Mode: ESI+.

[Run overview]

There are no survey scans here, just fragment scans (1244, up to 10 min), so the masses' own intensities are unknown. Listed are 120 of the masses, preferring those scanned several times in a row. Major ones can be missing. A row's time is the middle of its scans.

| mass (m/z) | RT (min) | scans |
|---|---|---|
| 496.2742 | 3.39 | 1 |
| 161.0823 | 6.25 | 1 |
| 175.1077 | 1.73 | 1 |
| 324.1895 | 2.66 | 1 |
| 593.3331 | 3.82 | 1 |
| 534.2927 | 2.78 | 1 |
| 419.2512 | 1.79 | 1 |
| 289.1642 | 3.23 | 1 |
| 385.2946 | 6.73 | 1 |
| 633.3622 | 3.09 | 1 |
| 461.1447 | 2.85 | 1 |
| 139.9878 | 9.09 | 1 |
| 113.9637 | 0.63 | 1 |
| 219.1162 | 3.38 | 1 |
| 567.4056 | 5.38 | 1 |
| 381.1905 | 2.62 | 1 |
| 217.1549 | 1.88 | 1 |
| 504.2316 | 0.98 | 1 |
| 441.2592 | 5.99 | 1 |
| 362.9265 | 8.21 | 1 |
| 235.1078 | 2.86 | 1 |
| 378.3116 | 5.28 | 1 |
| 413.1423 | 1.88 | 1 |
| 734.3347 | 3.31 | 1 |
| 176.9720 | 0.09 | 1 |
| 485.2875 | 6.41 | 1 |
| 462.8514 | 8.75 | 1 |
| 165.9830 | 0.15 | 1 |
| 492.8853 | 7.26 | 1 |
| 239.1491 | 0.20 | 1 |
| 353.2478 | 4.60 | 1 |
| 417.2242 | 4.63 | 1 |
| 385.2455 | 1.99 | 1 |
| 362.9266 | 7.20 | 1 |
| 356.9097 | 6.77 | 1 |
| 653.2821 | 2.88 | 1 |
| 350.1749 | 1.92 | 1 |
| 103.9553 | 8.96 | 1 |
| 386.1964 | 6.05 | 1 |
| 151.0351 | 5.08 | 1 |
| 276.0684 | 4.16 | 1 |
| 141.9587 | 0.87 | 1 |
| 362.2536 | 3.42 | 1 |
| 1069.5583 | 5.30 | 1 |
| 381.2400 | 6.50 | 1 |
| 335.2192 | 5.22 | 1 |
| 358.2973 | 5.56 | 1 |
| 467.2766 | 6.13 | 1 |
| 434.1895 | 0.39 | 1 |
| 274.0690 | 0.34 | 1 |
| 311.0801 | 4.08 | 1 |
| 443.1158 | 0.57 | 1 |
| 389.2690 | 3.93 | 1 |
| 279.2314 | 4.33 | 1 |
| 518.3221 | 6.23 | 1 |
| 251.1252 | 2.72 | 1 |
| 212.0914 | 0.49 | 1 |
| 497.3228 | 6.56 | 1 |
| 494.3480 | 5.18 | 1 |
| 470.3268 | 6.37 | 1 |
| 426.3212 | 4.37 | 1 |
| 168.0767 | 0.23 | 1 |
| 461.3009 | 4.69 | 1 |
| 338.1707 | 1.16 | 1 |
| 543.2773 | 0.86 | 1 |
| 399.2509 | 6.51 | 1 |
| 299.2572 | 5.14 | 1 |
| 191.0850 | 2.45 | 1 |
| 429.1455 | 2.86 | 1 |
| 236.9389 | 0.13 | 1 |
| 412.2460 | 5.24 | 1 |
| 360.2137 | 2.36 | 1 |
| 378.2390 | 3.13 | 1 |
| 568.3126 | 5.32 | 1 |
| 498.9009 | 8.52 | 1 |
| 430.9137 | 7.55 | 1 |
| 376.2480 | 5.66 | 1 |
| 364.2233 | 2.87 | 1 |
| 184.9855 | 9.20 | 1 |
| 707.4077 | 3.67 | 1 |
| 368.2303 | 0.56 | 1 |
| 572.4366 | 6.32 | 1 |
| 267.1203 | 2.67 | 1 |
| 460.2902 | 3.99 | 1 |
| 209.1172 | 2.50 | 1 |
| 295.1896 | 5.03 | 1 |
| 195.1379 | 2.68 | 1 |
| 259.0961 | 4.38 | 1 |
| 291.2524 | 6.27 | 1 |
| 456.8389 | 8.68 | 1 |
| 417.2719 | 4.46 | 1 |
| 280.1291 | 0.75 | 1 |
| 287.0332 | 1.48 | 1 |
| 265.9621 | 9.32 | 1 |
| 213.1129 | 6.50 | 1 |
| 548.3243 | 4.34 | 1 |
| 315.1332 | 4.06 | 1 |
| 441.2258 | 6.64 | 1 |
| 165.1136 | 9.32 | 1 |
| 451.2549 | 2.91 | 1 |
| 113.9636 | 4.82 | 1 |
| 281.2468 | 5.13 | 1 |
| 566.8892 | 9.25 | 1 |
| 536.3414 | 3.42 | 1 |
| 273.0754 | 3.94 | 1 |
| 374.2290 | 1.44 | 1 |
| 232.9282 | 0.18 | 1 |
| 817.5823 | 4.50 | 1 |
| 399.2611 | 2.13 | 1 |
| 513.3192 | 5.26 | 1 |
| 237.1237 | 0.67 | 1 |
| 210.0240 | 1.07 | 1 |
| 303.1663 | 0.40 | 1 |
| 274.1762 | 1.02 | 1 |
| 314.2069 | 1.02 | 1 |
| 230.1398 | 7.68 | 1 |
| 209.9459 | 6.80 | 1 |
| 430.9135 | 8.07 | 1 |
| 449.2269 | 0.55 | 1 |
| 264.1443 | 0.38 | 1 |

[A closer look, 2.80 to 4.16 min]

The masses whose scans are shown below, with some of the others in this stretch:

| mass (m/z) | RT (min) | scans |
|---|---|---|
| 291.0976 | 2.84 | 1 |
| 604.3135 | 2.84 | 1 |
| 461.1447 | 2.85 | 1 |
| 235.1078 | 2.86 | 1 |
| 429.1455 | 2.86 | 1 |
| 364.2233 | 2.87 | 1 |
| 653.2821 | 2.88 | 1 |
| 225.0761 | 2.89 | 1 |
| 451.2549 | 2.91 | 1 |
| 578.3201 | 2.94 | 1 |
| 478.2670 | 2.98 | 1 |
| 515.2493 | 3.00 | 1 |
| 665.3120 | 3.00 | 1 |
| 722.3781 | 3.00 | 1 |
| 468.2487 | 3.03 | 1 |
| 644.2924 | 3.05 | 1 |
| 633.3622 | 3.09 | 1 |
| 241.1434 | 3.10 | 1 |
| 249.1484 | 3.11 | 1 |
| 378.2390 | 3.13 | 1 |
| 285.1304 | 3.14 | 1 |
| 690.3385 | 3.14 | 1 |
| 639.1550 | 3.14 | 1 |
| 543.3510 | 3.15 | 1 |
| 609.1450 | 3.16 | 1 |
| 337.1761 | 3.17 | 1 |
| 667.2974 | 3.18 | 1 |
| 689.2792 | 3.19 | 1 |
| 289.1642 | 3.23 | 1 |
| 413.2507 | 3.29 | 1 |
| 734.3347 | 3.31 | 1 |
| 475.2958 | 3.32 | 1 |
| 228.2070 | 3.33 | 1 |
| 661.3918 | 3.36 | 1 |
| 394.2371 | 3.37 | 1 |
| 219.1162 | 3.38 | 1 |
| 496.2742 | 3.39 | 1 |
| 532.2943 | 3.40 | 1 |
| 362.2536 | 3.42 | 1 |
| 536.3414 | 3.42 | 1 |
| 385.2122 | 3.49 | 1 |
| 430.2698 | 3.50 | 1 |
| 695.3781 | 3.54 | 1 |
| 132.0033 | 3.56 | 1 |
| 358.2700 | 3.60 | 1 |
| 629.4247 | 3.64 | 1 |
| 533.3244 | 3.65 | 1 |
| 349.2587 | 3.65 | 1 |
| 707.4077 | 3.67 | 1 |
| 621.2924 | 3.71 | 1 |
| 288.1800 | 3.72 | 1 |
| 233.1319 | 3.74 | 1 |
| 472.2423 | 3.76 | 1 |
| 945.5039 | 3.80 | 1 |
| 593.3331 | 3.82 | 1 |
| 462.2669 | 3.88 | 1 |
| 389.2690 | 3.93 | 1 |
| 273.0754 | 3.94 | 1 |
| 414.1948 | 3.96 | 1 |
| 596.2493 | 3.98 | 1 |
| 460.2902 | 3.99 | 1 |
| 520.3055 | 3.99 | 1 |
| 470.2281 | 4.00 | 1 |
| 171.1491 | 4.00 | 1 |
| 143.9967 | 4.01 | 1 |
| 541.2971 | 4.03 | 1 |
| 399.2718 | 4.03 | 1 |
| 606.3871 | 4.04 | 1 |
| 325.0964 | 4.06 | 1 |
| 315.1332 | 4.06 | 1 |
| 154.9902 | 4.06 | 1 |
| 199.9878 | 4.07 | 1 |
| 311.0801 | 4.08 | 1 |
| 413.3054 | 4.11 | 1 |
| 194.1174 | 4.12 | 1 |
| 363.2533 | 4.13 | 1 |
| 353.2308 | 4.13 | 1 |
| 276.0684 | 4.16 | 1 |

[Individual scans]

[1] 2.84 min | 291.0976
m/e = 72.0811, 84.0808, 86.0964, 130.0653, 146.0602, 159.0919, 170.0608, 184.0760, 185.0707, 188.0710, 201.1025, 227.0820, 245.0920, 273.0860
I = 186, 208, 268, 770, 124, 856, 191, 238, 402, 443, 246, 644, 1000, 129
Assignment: [M+H]+ of C14H14N2O5; best candidate, uncertain: Malonyltryptophan, O=C(O)CC(=O)NC(Cc1c[nH]c2ccccc12)C(=O)O. Estimated probability 0.58. Likely class: Carboxylic acids and derivatives.
Structure candidates for C14H14N2O5 [M+H]+, most likely first:
- 0.58 Malonyltryptophan, O=C(O)CC(=O)NC(Cc1c[nH]c2ccccc12)C(=O)O
- 0.42 not listed
Annotated peaks:
- 72.0811: C4H10N+
- 84.0808: C5H10N+
- 130.0653: C9H8N+ (C5H7NO5 lost)
- 146.0602: C9H8NO+ (C5H7NO4 lost)
- 159.0919: C10H11N2+ (C4H4O5 lost)
- 170.0608: C11H8NO+ (C3H7NO4 lost)
- 184.0760: C12H10NO+ (C2H5NO4 lost)
- 185.0707: C11H9N2O+ (C3H6O4 lost)
- 188.0710: C11H10NO2+ (C3H5NO3 lost)
- 201.1025: C12H13N2O+ (C2H2O4 lost)
- 227.0820: C13H11N2O2+ (CH2O2 + H2O lost)
- 245.0920: C13H13N2O3+ (CH2O2 lost)
- 273.0860: C14H13N2O4+ (H2O lost)

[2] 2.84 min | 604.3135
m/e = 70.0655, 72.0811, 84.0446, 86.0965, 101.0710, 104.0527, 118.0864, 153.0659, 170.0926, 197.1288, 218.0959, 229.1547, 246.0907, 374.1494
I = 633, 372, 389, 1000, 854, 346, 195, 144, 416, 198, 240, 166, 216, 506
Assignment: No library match. No confident formula. By mass alone: 170.0926 C7H12N3O2+, 153.0659 C7H9N2O2+, 118.0864 C5H12NO2+, 101.0710 C4H9N2O+, 86.0965 C5H12N+, 84.0446 C4H6NO+, 72.0811 C4H10N+, 70.0655 C4H8N+. Commonly read as 86.0965 (leucine or isoleucine immonium), 84.0446 (glutamate or glutamine fragment), 70.0655 (proline immonium), though other structures fit.

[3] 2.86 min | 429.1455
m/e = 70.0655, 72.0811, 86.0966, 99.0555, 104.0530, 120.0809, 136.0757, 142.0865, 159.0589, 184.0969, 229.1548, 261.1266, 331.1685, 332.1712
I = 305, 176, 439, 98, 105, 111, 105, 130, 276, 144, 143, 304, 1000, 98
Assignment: Ion C15H30N2O8PS+, likely [M+H]+ of C15H29N2O8PS; structure open. Estimated probability 0.92.
Structure candidates for C15H29N2O8PS [M+H]+, most likely first:
- 0.48 butanoyl-4'-phosphopantetheine, CCCC(=O)SCCNC(=O)CCNC(=O)C(O)C(C)(C)COP(=O)(O)O
- 0.52 not listed
Annotated peaks:
- 70.0655: C4H8N+
- 72.0811: C4H10N+
- 86.0966: C5H12N+
- 99.0555: C4H7N2O+
- 104.0530: C4H10NS+
- 120.0809: C8H10N+
- 136.0757: C8H10NO+
- 142.0865: C7H12NO2+
- 159.0589: C6H11N2OS+
- 184.0969: C9H14NO3+
- 229.1548: C11H21N2O3+ (C4H9O5PS lost)
- 331.1685: C15H27N2O4S+ (H3PO4 lost)

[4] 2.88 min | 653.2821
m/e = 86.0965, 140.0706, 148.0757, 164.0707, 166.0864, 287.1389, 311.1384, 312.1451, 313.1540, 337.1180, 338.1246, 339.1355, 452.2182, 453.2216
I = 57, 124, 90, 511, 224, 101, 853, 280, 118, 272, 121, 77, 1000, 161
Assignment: Formula only (level 4): C36H39F3N2O6, [M+H]+.
Annotated peaks:
- 86.0965: C5H12N+
- 140.0706: C7H10NO2+
- 148.0757: C9H10NO+
- 164.0707: C9H10NO2+
- 166.0864: C9H12NO2+
- 287.1389: C16H19N2O3+
- 312.1451: C15H22NO6+
- 337.1180: C19H17N2O4+

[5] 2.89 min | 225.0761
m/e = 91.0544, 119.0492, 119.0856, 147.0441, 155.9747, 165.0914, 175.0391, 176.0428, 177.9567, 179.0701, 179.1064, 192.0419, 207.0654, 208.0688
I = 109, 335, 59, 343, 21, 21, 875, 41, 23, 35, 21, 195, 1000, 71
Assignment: [M+H]+ of Sinapic acid (C11H12O5); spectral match. COc1cc(C=CC(=O)O)cc(OC)c1O Regioisomers cannot be ruled out by MS2.
Annotated peaks:
- 91.0544: C7H7+ benzyl/tropylium
- 119.0492: C8H7O+ (C3H6O4 lost)
- 147.0441: C9H7O2+ coumaroyl acylium
- 175.0391: C10H7O3+
- 179.0701: C10H11O3+ (CH2O2 lost)
- 192.0419: C10H8O4+•
- 207.0654: C11H11O4+ (H2O lost)

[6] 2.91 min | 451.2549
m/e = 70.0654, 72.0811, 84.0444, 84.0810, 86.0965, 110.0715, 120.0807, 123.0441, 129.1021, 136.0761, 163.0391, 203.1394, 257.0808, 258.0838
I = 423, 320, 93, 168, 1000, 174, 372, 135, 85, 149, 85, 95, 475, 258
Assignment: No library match. Ranked ion formulas (unconfirmed): C22H35N4O6+, score 0.19. By mass alone: 136.0761 C8H10NO+, 120.0807 C8H10N+, 110.0715 C5H8N3+, 86.0965 C5H12N+, 84.0810 C5H10N+, 84.0444 C4H6NO+, 72.0811 C4H10N+, 70.0654 C4H8N+. Commonly read as 120.0807 (phenylalanine immonium), 110.0715 (histidine immonium), 86.0965 (leucine or isoleucine immonium), though other structures fit.

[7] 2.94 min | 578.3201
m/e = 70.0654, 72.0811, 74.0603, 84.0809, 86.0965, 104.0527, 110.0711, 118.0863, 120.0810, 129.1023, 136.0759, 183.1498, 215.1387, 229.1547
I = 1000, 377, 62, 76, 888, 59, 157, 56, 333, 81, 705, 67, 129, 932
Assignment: Ion C28H44N5O8+, likely [M+H]+ of C28H43N5O8; structure open. Estimated probability 0.81. Likely class: Polypeptides.
Annotated peaks:
- 70.0654: C4H8N+
- 72.0811: C4H10N+
- 74.0603: C3H8NO+
- 84.0809: C5H10N+
- 86.0965: C5H12N+
- 110.0711: C5H8N3+
- 118.0863: C5H12NO2+
- 120.0810: C8H10N+
- 129.1023: C6H13N2O+
- 136.0759: C8H10NO+
- 183.1498: C10H19N2O+
- 215.1387: C10H19N2O3+
- 229.1547: C11H21N2O3+

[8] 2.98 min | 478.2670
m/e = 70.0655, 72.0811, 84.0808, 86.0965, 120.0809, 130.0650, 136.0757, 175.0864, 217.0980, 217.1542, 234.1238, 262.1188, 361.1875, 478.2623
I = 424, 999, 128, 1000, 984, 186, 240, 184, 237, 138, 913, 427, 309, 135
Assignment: Ion C23H36N5O6+, likely [M+H]+ of C23H35N5O6; structure open. Estimated probability 0.95.
Structure candidates for C23H35N5O6 [M+H]+, most likely first:
- 0.22 CC(C)C(NC(=O)C(NC(=O)C(Cc1ccccc1)NC(=O)C(N)CC(N)=O)C(C)C)C(=O)O (in silico)
- 0.78 not listed
Annotated peaks:
- 70.0655: C4H8N+
- 72.0811: C4H10N+
- 84.0808: C5H10N+
- 86.0965: C5H12N+
- 120.0809: C8H10N+
- 130.0650: C9H8N+
- 136.0757: C8H10NO+
- 175.0864: C10H11N2O+
- 217.0980: C12H13N2O2+
- 217.1542: C10H21N2O3+
- 234.1238: C12H16N3O2+
- 262.1188: C13H16N3O3+
- 361.1875: C18H25N4O4+ (C5H11NO2 lost)
- 478.2623: precursor

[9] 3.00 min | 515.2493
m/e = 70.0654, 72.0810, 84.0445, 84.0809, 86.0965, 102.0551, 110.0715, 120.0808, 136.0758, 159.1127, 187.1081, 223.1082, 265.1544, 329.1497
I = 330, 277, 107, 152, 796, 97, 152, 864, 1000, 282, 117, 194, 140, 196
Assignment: Ion C26H35N4O7+, likely [M+H]+ of C26H34N4O7; structure open. Estimated probability 0.95.
Structure candidates for C26H34N4O7 [M+H]+, most likely first:
- 0.07 CC(C)C(NC(=O)C(Cc1ccccc1)NC(=O)C(CO)NC(=O)C(N)Cc1ccc(O)cc1)C(=O)O (in silico)
- 0.05 CC(C)C(NC(=O)C(Cc1ccccc1)NC(=O)C(Cc1ccc(O)cc1)NC(=O)C(N)CO)C(=O)O (in silico)
- 0.88 not listed
Annotated peaks:
- 70.0654: C4H8N+
- 72.0810: C4H10N+
- 84.0445: C4H6NO+
- 84.0809: C5H10N+
- 86.0965: C5H12N+
- 102.0551: C4H8NO2+
- 110.0715: C5H8N3+
- 120.0808: C8H10N+
- 136.0758: C8H10NO+
- 159.1127: C7H15N2O2+
- 187.1081: C8H15N2O3+
- 223.1082: C11H15N2O3+
- 265.1544: C14H21N2O3+
- 329.1497: C18H21N2O4+ (C8H14N2O3 lost)

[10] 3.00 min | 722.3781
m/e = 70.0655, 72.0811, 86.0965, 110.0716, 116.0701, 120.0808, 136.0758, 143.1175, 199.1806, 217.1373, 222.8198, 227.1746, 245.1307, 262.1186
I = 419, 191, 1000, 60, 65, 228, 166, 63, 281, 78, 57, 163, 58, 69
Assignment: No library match. No confident formula. By mass alone: 136.0758 C8H10NO+, 120.0808 C8H10N+, 116.0701 C5H10NO2+, 86.0965 C5H12N+, 72.0811 C4H10N+, 70.0655 C4H8N+. Commonly read as 136.0758 (tyrosine immonium), 120.0808 (phenylalanine immonium), 86.0965 (leucine or isoleucine immonium), though other structures fit.

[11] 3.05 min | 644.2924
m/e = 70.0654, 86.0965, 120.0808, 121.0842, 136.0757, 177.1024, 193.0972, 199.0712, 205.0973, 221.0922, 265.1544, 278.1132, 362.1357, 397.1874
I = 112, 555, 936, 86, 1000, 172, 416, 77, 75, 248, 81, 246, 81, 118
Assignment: Ion C31H42N5O10+, likely [M+H]+ of C31H41N5O10; structure open. Estimated probability 0.92.
Annotated peaks:
- 70.0654: C4H8N+
- 86.0965: C5H12N+
- 120.0808: C8H10N+
- 136.0757: C8H10NO+
- 177.1024: C10H13N2O+
- 193.0972: C10H13N2O2+
- 199.0712: C8H11N2O4+
- 205.0973: C11H13N2O2+
- 221.0922: C11H13N2O3+
- 265.1544: C14H21N2O3+
- 278.1132: C13H16N3O4+
- 362.1357: C17H20N3O6+

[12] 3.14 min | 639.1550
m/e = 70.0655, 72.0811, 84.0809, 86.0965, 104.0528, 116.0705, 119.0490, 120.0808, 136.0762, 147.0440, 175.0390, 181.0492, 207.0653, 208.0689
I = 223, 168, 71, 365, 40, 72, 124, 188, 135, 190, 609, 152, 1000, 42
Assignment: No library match. No confident formula. By mass alone: 136.0762 C8H10NO+, 120.0808 C8H10N+, 116.0705 C5H10NO2+, 86.0965 C5H12N+, 84.0809 C5H10N+, 72.0811 C4H10N+, 70.0655 C4H8N+. Commonly read as 120.0808 (phenylalanine immonium), 86.0965 (leucine or isoleucine immonium), 70.0655 (proline immonium), though other structures fit.

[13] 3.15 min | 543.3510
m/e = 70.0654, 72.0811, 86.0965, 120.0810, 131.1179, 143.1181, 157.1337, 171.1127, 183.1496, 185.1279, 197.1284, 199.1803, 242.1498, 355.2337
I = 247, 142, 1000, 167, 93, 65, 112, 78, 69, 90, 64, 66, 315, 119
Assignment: Ion C25H47N6O7+, likely [M+H]+ of C25H46N6O7; structure open. Estimated probability 0.75.
Annotated peaks:
- 70.0654: C4H8N+
- 72.0811: C4H10N+
- 86.0965: C5H12N+
- 120.0810: C8H10N+
- 131.1179: C6H15N2O+
- 143.1181: C7H15N2O+
- 157.1337: C8H17N2O+
- 171.1127: C8H15N2O2+
- 183.1496: C10H19N2O+
- 185.1279: C9H17N2O2+
- 197.1284: C10H17N2O2+
- 199.1803: C11H23N2O+
- 242.1498: C11H20N3O3+
- 355.2337: C17H31N4O4+ (C8H16N2O3 lost)

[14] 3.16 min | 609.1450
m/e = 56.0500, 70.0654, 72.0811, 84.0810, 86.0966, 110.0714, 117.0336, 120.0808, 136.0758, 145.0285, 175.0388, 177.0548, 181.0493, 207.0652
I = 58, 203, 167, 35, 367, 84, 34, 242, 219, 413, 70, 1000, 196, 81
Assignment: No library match. No confident formula. By mass alone: 136.0758 C8H10NO+, 120.0808 C8H10N+, 110.0714 C5H8N3+, 86.0966 C5H12N+, 72.0811 C4H10N+, 70.0654 C4H8N+, 56.0500 C3H6N+. Commonly read as 136.0758 (tyrosine immonium), 120.0808 (phenylalanine immonium), 86.0966 (leucine or isoleucine immonium), though other structures fit.

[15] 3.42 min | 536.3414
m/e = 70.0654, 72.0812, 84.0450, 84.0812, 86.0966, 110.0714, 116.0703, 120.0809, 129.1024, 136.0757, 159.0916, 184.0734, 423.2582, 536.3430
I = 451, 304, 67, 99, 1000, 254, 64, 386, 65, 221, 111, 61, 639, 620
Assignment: Ion C25H47N5NaO6+, likely [M+Na]+ of C25H47N5O6; structure open. Estimated probability 0.82.
Annotated peaks:
- 70.0654: C4H8N+
- 72.0812: C4H10N+
- 84.0450: C4H6NO+
- 84.0812: C5H10N+
- 86.0966: C5H12N+
- 110.0714: C5H8N3+
- 116.0703: C5H10NO2+
- 120.0809: C8H10N+
- 129.1024: C6H13N2O+
- 136.0757: C8H10NO+
- 159.0916: C10H11N2+
- 423.2582: C19H36N4NaO5+ (C6H11NO lost)
- 536.3430: precursor

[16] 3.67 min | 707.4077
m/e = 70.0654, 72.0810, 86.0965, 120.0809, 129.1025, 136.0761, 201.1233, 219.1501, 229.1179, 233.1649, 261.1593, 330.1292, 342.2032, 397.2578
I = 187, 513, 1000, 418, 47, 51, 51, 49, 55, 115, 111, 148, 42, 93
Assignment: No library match. No confident formula. By mass alone: 136.0761 C8H10NO+, 120.0809 C8H10N+, 86.0965 C5H12N+, 72.0810 C4H10N+, 70.0654 C4H8N+. Commonly read as 120.0809 (phenylalanine immonium), 86.0965 (leucine or isoleucine immonium), 70.0654 (proline immonium), though other structures fit.

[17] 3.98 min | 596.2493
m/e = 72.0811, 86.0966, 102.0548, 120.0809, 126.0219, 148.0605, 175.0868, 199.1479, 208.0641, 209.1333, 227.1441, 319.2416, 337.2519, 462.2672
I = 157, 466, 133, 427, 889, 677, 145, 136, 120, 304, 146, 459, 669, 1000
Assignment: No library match. No confident formula. By mass alone: 120.0809 C8H10N+, 102.0548 C4H8NO2+, 86.0966 C5H12N+, 72.0811 C4H10N+. Commonly read as 120.0809 (phenylalanine immonium), 86.0966 (leucine or isoleucine immonium), though other structures fit.

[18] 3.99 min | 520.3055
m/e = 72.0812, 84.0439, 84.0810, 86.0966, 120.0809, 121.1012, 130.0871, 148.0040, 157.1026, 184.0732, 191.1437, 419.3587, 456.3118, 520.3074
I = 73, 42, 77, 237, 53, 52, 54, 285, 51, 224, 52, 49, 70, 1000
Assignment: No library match. No confident formula. By mass alone: 130.0871 C6H12NO2+, 121.1012 C9H13+, 120.0809 C8H10N+, 86.0966 C5H12N+, 84.0810 C5H10N+, 84.0439 C4H6NO+, 72.0812 C4H10N+. Commonly read as 120.0809 (phenylalanine immonium), 84.0810 (lysine or pipecolate immonium), though other structures fit.

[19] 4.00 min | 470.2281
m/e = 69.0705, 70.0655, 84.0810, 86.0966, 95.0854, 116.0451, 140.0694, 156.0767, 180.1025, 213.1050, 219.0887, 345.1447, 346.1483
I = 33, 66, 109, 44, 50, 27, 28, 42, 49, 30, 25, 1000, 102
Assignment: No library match. No confident formula. By mass alone: 84.0810 C5H10N+, 70.0655 C4H8N+.

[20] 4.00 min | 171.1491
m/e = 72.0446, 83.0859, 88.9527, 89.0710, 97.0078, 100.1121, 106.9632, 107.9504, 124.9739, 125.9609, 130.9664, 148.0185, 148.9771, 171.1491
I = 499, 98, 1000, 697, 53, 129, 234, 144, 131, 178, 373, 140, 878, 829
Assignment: Ion C9H19N2O+, likely [M+H]+ of C9H18N2O; structure open. Much of the strong signal is not assigned to this ion.

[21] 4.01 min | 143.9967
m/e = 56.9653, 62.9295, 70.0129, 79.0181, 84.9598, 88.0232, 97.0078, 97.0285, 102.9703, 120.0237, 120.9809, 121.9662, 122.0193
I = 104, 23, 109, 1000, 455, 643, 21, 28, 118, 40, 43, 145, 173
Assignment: Reads as inorganic or metal-containing ion. A better scan would help confirm this. Estimated probability 0.78.

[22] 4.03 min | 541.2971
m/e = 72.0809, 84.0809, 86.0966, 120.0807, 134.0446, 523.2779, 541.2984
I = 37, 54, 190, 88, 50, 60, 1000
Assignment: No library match. No confident formula. By mass alone: 120.0807 C8H10N+, 86.0966 C5H12N+, 84.0809 C5H10N+, 72.0809 C4H10N+. Commonly read as 120.0807 (phenylalanine immonium), 86.0966 (leucine or isoleucine immonium), 84.0809 (lysine or pipecolate immonium), though other structures fit.

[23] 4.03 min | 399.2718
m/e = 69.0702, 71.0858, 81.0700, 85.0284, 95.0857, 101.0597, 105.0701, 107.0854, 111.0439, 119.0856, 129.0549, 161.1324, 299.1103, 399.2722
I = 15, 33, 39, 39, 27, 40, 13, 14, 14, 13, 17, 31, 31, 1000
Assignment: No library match. No confident formula. By mass alone: 161.1324 C12H17+, 129.0549 C6H9O3+, 119.0856 C9H11+, 107.0854 C8H11+, 105.0701 C8H9+, 95.0857 C7H11+, 85.0284 C4H5O2+, 81.0700 C6H9+, 71.0858 C5H11+, 69.0702 C5H9+.

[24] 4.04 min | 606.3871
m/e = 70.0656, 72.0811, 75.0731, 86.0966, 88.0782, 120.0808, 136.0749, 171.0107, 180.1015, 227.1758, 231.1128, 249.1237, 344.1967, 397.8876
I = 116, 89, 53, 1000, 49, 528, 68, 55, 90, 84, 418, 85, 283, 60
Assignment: Ion C31H52N5O7+, likely [M+H]+ of C31H51N5O7; structure open. A better scan would help confirm this. Estimated probability 0.83.
Annotated peaks:
- 70.0656: C4H8N+
- 72.0811: C4H10N+
- 86.0966: C5H12N+
- 120.0808: C8H10N+
- 136.0749: C8H10NO+
- 180.1015: C10H14NO2+
- 227.1758: C12H23N2O2+
- 231.1128: C13H15N2O2+
- 249.1237: C13H17N2O3+
- 344.1967: C19H26N3O3+

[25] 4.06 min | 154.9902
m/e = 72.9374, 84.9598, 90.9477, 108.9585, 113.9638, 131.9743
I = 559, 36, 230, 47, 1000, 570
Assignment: Reads as inorganic or metal-containing ion. Estimated probability 0.80.

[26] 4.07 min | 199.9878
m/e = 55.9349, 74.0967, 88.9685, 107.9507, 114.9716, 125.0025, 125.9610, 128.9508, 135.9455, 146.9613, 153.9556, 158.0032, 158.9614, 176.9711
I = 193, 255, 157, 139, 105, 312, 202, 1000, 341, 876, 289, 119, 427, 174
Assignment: Reads as inorganic or metal-containing ion. Estimated probability 0.80.

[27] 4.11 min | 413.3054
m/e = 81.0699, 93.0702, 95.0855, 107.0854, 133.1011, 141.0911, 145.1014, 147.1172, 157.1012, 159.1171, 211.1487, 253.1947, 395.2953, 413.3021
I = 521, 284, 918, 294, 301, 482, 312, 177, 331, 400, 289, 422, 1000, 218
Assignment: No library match. No confident formula. Mass differences fit H2O to 395.2953. By mass alone: 159.1171 C12H15+, 157.1012 C12H13+, 147.1172 C11H15+, 145.1014 C11H13+, 141.0911 C8H13O2+, 133.1011 C10H13+, 107.0854 C8H11+, 95.0855 C7H11+, 93.0702 C7H9+, 81.0699 C6H9+.

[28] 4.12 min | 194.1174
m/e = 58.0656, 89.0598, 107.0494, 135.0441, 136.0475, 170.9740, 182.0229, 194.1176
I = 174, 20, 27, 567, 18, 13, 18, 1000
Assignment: [M]+ of C11H16NO2; best candidate, uncertain: (4-carboxyphenyl)methyl-trimethylazanium, C[N+](C)(C)Cc1ccc(C(=O)O)cc1. Estimated probability 0.58.
Structure candidates for C11H16NO2 [M]+, most likely first:
- 0.58 (4-carboxyphenyl)methyl-trimethylazanium, C[N+](C)(C)Cc1ccc(C(=O)O)cc1
- 0.06 (3-carboxyphenyl)methyl-trimethylazanium, C[N+](C)(C)Cc1cccc(C(=O)O)c1
- 0.36 not listed
Annotated peaks:
- 58.0656: C3H8N+ (C8H8O2 lost)
- 107.0494: C7H7O+ (C4H9NO lost)
- 135.0441: C8H7O2+ (C3H9N lost)
- 194.1176: precursor

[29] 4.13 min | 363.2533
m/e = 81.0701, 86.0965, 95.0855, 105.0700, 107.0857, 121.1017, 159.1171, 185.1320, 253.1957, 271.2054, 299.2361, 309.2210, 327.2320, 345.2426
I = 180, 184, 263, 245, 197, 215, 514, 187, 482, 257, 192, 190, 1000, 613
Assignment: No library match. No confident formula. Mass differences fit H2O to 345.2426, 2 H2O to 327.2320, 3 H2O to 309.2210. By mass alone: 159.1171 C12H15+, 121.1017 C9H13+, 107.0857 C8H11+, 105.0700 C8H9+, 95.0855 C7H11+, 86.0965 C5H12N+, 81.0701 C6H9+. Commonly read as 86.0965 (leucine or isoleucine immonium), though other structures fit.

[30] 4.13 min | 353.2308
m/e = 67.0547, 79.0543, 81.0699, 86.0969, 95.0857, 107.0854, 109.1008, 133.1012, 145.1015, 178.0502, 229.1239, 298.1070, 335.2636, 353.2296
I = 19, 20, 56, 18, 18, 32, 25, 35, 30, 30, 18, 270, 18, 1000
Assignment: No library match. No confident formula. By mass alone: 145.1015 C11H13+, 133.1012 C10H13+, 109.1008 C8H13+, 107.0854 C8H11+, 95.0857 C7H11+, 86.0969 C5H12N+, 81.0699 C6H9+, 79.0543 C6H7+, 67.0547 C5H7+.

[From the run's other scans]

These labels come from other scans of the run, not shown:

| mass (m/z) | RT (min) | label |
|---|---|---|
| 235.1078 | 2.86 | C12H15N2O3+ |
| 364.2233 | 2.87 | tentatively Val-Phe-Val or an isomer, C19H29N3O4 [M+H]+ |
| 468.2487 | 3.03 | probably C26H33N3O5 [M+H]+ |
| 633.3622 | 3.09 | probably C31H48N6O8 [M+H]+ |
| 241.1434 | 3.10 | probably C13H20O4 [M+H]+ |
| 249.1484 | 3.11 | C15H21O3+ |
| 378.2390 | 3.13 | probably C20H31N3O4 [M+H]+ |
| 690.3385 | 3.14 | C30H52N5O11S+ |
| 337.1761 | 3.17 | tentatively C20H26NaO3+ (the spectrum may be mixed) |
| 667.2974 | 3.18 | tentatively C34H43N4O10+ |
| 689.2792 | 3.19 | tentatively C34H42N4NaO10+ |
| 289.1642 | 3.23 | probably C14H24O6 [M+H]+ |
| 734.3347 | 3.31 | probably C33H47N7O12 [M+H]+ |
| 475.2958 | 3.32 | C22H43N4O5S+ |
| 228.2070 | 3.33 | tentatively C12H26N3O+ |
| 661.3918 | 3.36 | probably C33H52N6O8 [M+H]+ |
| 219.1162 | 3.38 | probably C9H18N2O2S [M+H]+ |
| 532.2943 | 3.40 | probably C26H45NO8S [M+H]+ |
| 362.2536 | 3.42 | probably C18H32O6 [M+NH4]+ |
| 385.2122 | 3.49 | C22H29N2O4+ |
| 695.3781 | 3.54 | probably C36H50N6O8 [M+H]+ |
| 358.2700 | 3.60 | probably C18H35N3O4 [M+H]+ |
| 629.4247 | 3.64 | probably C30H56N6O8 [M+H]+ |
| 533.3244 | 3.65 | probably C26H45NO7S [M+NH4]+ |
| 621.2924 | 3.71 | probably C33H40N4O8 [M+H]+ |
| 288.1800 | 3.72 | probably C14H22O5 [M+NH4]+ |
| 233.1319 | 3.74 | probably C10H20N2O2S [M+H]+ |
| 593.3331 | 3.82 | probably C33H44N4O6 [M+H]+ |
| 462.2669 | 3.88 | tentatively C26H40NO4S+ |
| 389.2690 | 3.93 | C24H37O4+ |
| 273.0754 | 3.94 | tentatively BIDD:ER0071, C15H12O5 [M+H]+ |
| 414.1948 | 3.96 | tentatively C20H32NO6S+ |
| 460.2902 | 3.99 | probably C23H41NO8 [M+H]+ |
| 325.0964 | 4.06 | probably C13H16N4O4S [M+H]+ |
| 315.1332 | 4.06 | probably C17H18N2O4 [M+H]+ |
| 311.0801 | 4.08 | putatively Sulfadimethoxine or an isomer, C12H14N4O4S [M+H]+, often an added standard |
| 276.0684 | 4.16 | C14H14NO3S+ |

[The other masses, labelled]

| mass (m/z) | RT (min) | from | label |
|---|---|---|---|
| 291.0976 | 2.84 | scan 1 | tentatively Malonyltryptophan, C14H14N2O5 [M+H]+ |
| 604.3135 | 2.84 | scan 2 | unknown |
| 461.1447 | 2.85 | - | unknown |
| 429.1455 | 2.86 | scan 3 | probably C15H29N2O8PS [M+H]+ |
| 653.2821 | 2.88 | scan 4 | probably C36H39F3N2O6 [M+H]+ |
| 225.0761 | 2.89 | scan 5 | putatively Sinapic acid, C11H12O5 [M+H]+ |
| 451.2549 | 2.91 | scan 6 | unknown |
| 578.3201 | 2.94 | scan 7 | probably C28H43N5O8 [M+H]+ |
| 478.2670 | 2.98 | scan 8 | probably C23H35N5O6 [M+H]+ |
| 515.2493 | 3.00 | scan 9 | probably C26H34N4O7 [M+H]+ |
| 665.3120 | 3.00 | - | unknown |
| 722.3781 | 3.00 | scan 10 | unknown |
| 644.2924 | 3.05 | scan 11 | probably C31H41N5O10 [M+H]+ |
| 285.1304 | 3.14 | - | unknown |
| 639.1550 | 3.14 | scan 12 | unknown |
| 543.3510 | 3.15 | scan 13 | probably C25H46N6O7 [M+H]+ |
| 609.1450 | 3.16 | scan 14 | unknown |
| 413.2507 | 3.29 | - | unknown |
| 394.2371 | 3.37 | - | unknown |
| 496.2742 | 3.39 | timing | probably [M+H-2H2O]+ of the molecule that gives 532.2943 (C26H45NO8S) |
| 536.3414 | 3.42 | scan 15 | probably C25H47N5O6 [M+Na]+ |
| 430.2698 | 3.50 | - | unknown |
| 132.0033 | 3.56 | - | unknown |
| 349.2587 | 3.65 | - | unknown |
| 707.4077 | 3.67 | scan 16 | unknown |
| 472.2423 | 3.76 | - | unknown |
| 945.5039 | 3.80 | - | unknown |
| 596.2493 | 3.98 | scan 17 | unknown |
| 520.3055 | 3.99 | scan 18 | unknown |
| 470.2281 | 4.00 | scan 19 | unknown |
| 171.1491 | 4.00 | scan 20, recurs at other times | probably C9H18N2O [M+H]+ (the spectrum may be mixed) (perhaps background, or a peak's tail) |
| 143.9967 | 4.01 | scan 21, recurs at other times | probably an inorganic or metal-containing ion (perhaps background, or a peak's tail) |
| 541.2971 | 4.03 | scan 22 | unknown |
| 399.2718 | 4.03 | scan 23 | unknown |
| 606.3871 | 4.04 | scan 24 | probably C31H51N5O7 [M+H]+ |
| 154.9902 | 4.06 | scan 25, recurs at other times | probably an inorganic or metal-containing ion (perhaps background, or a peak's tail) |
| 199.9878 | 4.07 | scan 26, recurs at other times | probably an inorganic or metal-containing ion (perhaps background, or a peak's tail) |
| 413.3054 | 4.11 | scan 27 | unknown |
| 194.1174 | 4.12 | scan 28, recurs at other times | tentatively (4-carboxyphenyl)methyl-trimethylazanium, C11H16NO2 [M]+, usually a lab contaminant (perhaps background, or a peak's tail) |
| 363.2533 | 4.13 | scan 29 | unknown |
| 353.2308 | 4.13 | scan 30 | unknown |

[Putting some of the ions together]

- At 3.40 min, 2 masses probably come from one molecule, C26H45NO8S: 532.2943 [M+H]+ and 496.2742 [M+H-2H2O]+.